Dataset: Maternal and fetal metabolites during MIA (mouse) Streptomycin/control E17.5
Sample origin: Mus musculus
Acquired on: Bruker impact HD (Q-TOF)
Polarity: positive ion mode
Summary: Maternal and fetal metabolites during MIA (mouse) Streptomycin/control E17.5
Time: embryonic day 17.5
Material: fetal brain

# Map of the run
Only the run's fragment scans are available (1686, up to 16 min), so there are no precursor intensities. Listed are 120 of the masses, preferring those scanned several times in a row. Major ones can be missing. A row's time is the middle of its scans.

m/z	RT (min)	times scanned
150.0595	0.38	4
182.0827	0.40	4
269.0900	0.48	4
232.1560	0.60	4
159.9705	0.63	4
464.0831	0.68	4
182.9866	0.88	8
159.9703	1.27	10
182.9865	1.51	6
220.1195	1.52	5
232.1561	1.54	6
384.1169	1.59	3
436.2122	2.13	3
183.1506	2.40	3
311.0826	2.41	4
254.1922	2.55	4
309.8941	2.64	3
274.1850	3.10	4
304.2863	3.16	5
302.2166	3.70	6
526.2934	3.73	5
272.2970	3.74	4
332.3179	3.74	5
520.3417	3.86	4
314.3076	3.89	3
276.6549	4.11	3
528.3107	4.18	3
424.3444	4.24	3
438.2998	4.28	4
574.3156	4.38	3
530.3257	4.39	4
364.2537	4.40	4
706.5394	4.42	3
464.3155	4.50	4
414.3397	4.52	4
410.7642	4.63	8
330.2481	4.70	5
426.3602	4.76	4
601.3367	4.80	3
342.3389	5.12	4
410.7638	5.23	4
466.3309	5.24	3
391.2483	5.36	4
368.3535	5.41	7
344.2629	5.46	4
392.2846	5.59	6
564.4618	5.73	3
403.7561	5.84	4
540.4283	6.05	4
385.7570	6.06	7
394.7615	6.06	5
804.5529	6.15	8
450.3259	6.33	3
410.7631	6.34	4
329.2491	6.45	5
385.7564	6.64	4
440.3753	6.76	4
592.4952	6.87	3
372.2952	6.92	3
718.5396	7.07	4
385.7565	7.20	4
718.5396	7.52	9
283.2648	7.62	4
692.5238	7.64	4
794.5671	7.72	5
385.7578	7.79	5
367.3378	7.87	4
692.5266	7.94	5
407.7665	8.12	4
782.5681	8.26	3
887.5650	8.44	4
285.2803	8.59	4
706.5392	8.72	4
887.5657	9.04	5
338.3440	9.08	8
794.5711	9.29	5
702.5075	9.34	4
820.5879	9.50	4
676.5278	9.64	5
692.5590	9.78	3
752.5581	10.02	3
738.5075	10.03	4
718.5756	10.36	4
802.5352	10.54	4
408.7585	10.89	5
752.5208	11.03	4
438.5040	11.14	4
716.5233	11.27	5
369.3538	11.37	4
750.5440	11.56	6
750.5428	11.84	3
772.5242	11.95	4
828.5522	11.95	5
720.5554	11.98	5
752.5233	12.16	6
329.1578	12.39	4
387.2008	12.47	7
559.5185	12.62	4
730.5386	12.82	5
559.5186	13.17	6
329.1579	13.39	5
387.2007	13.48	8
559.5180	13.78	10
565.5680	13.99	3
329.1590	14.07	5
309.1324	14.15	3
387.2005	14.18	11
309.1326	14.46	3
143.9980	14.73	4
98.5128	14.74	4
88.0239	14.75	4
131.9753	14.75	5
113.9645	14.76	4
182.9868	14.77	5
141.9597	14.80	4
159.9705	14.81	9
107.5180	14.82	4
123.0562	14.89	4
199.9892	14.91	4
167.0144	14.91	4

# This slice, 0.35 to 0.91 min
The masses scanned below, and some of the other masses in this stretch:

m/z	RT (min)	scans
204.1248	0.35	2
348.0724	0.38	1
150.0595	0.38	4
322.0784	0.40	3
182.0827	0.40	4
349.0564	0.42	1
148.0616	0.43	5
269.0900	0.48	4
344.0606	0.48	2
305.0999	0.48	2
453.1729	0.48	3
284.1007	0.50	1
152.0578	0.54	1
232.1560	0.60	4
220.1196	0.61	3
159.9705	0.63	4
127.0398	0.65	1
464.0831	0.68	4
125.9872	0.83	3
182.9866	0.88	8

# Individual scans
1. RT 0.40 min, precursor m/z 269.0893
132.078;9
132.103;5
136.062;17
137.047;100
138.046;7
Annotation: Likely Inosine, O=c1nc[nH]c2c1ncn2C1OC(CO)C(O)C1O (C10H12N4O5, [M+H]+). Class: Purine nucleosides.
Annotated peaks: 132.078 C4H10N3O2+ (loss of C6H3NO3); 136.062 C4H10NO4+ (loss of C6H3N3O); 137.047 C5H5N4O+ (loss of C5H8O4)
Candidates for C10H12N4O5 [M+H]+, with the chance of each: Inosine, O=c1nc[nH]c2c1ncn2C1OC(CO)C(O)C1O (89%); something else (11%)

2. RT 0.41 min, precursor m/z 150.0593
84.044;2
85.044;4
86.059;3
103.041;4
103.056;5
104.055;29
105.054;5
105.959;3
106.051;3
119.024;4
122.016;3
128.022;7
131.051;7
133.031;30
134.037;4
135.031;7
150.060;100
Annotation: Likely Methionine, CSCCC(N)C(=O)O (C5H11NO2S, [M+H]+). Class: Carboxylic acids and derivatives. A better scan would help confirm this.
Annotated peaks: 84.044 C4H6NO+; 104.055 C4H10NS+ (loss of CH2O2); 133.031 C5H9O2S+ (loss of NH3); 150.060 C5H12NO2S+ (precursor)
Candidates for C5H11NO2S [M+H]+, with the chance of each: Methionine, CSCCC(N)C(=O)O (82%); something else (18%)

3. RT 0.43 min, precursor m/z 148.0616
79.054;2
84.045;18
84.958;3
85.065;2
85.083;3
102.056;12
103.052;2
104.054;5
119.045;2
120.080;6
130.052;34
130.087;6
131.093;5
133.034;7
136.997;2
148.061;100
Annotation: Likely glutamic acid, NC(CCC(=O)O)C(=O)O (C5H9NO4, [M+H]+). Class: Carboxylic acids and derivatives. A better scan would help confirm this.
Annotated peaks: 84.045 C4H6NO+ (loss of CH2O2 + H2O); 102.056 C4H8NO2+ (loss of CH2O2); 130.052 C5H8NO3+ (loss of H2O); 148.061 C5H10NO4+ (precursor)
Candidates for C5H9NO4 [M+H]+, with the chance of each: glutamic acid, NC(CCC(=O)O)C(=O)O (88%); something else (12%)

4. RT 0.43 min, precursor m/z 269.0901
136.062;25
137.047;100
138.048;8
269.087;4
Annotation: Likely Inosine, O=c1nc[nH]c2c1ncn2C1OC(CO)C(O)C1O (C10H12N4O5, [M+H]+). Class: Purine nucleosides.
Annotated peaks: 136.062 C4H10NO4+ (loss of C6H3N3O); 137.047 C5H5N4O+ (loss of C5H8O4)
Candidates for C10H12N4O5 [M+H]+, with the chance of each: Inosine, O=c1nc[nH]c2c1ncn2C1OC(CO)C(O)C1O (89%); something else (11%)

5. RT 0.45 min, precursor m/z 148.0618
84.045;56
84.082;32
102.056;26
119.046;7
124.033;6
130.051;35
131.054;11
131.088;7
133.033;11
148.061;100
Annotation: Likely glutamic acid, NC(CCC(=O)O)C(=O)O or a close isomer (C5H9NO4, [M+H]+). Class: Carboxylic acids and derivatives.
Annotated peaks: 84.045 C4H6NO+ (loss of CH2O2 + H2O); 102.056 C4H8NO2+ (loss of CH2O2); 130.051 C5H8NO3+ (loss of H2O); 148.061 C5H10NO4+ (precursor)
Candidates for C5H9NO4 [M+H]+, with the chance of each: glutamic acid, NC(CCC(=O)O)C(=O)O (46%); something else (54%)

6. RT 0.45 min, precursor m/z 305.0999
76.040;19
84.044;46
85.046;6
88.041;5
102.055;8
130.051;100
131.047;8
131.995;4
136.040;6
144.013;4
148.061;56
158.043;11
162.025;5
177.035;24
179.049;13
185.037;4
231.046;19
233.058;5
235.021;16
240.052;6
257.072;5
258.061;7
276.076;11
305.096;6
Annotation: Ion C11H17N2O8+, likely [M+H]+ of C11H16N2O8; structure open.
Annotated peaks: 76.040 C2H6NO2+; 84.044 C4H6NO+; 88.041 C3H6NO2+; 102.055 C4H8NO2+; 130.051 C5H8NO3+ (loss of C6H9NO5); 131.047 C4H7N2O3+ (loss of C7H10O5); 136.040 C7H6NO2+ (loss of C4H11NO6); 148.061 C5H10NO4+ (loss of C6H7NO4); 233.058 C11H9N2O4+; 235.021 C6H7N2O8+ (loss of C5H10); 240.052 C10H10NO6+; 258.061 C10H12NO7+ (loss of CH5NO); 276.076 C10H14NO8+ (loss of CH3N)
Candidates for C11H16N2O8 [M+H]+, with the chance of each: spaglumic acid, CC(=O)NC(CC(=O)O)C(=O)NC(CCC(=O)O)C(=O)O (13%); CC(=O)NC(CC(=O)NC(CCC(=O)O)C(=O)O)C(=O)O (8%); something else (79%)

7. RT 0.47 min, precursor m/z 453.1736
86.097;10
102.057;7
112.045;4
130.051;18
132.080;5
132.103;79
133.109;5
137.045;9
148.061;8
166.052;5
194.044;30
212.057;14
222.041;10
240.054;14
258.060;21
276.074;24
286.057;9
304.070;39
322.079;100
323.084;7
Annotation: Small ions: 102.057 C4H8NO2+, 86.097 C5H12N+.

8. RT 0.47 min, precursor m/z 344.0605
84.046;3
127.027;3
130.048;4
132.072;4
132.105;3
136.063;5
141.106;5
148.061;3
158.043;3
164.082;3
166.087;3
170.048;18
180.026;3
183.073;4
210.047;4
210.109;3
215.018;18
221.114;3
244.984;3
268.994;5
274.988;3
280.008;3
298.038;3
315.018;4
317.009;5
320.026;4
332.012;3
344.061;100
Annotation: Composition C11H15NNaO10+; not identified further. This ion alone may not settle the call.

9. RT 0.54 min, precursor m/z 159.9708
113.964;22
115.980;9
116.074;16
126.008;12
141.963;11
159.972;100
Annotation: Ion formula probably C4H2NO4S+. A better scan would help confirm this.

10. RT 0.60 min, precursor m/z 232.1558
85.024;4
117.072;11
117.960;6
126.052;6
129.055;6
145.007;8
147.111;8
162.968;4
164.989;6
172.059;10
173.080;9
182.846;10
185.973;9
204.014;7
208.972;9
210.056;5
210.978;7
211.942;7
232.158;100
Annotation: Ion formula probably C11H22NO4+. A better scan would help confirm this.

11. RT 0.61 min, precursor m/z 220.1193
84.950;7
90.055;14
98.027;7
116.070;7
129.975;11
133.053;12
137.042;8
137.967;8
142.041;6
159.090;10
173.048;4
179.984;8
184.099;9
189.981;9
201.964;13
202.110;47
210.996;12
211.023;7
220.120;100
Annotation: Ion C9H18NO5+, likely [M+H]+ of C9H17NO5; structure open.
Annotated peaks: 90.055 C3H8NO2+ (loss of C6H10O3); 116.070 C5H10NO2+ (loss of C4H8O3); 184.099 C9H14NO3+ (loss of 2 H2O); 202.110 C9H16NO4+ (loss of H2O); 220.120 C9H18NO5+ (precursor)
Candidates for C9H17NO5 [M+H]+, with the chance of each: pantothenic acid, CC(C)(CO)C(O)C(=O)NCCC(=O)O (33%); Hyacinthacine c4, CC1C(O)C(O)C2C(O)C(O)C(CO)N12 (9%); something else (58%)

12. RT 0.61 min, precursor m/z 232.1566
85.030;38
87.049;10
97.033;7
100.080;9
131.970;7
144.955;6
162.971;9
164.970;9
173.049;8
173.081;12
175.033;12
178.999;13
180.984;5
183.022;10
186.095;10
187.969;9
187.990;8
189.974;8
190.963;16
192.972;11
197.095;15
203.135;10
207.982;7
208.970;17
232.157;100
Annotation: Ion formula probably C11H22NO4+. A better scan would help confirm this.

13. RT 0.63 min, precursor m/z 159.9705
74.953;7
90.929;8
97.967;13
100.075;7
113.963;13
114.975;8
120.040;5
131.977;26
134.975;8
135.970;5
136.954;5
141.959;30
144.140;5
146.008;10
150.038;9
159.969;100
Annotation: Ion formula probably C4H2NO4S+. The call may need more than this one scan.

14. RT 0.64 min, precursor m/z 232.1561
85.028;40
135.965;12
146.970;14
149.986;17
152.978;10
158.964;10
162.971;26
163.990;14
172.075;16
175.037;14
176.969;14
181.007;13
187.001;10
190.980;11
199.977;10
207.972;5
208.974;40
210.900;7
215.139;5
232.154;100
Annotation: Ion formula probably C11H22NO4+. A better scan would help confirm this. Much of the strong signal is not assigned to this ion.

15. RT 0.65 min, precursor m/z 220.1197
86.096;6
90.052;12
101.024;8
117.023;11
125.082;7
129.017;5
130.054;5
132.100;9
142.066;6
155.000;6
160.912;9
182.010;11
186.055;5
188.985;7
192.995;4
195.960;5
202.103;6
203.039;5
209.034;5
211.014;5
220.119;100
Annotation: Ion formula probably C9H18NO5+. A better scan would help confirm this.

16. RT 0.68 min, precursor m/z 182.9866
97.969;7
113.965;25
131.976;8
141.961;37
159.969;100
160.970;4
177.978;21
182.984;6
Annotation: Reads as inorganic or metal-containing ion.

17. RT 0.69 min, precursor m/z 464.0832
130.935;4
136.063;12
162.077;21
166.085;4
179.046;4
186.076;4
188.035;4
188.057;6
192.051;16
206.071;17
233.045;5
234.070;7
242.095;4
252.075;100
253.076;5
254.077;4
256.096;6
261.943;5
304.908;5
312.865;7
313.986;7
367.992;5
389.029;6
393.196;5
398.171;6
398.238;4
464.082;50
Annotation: Likely N(6)-(1,2-dicarboxyethyl)-AMP, O=C(O)CC(Nc1ncnc2c1ncn2C1OC(COP(=O)(O)O)C(O)C1O)C(=O)O (C14H18N5O11P, [M+H]+). Class: Purine nucleotides.
Annotated peaks: 162.077 C6H12NO4+; 179.046 C8H7N2O3+; 464.082 C14H19N5O11P+ (precursor)
Candidates for C14H18N5O11P [M+H]+, with the chance of each: N(6)-(1,2-dicarboxyethyl)-AMP, O=C(O)CC(Nc1ncnc2c1ncn2C1OC(COP(=O)(O)O)C(O)C1O)C(=O)O (89%); something else (11%)

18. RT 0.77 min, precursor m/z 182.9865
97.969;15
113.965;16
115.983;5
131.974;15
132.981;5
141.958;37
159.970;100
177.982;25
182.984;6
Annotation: Reads as inorganic or metal-containing ion.

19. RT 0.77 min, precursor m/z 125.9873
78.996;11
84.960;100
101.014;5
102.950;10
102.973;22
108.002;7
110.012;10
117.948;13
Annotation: Reads as calcium adduct ion (CaC3H4NO2+). A better scan would help confirm this.

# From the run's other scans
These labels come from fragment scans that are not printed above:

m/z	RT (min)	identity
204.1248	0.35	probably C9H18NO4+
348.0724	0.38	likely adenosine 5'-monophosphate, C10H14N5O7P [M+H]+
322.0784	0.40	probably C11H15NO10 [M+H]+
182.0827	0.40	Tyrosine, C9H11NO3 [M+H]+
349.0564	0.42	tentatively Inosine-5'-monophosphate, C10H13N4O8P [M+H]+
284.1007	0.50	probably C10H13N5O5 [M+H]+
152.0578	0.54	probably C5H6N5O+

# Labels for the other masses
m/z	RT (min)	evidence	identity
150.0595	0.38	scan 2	likely Methionine, C5H11NO2S [M+H]+
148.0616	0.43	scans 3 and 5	likely glutamic acid, C5H9NO4 [M+H]+
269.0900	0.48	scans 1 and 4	likely Inosine, C10H12N4O5 [M+H]+
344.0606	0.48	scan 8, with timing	probably [M+Na]+ of the molecule that gives 322.0784 (C11H15NO10)
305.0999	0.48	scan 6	probably C11H16N2O8 [M+H]+
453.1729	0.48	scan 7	unknown
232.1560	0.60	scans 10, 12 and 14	tentatively C11H22NO4+
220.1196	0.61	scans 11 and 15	probably C9H17NO5 [M+H]+
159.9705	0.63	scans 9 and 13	tentatively C4H2NO4S+
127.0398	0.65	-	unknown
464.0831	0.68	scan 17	likely N(6)-(1,2-dicarboxyethyl)-AMP, C14H18N5O11P [M+H]+
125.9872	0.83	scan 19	probably a calcium adduct ion
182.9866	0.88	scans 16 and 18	probably an inorganic or metal-containing ion

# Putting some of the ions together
- At 0.40 min, 2 masses probably come from one molecule, C11H15NO10: 322.0784 [M+H]+ and 344.0606 [M+Na]+.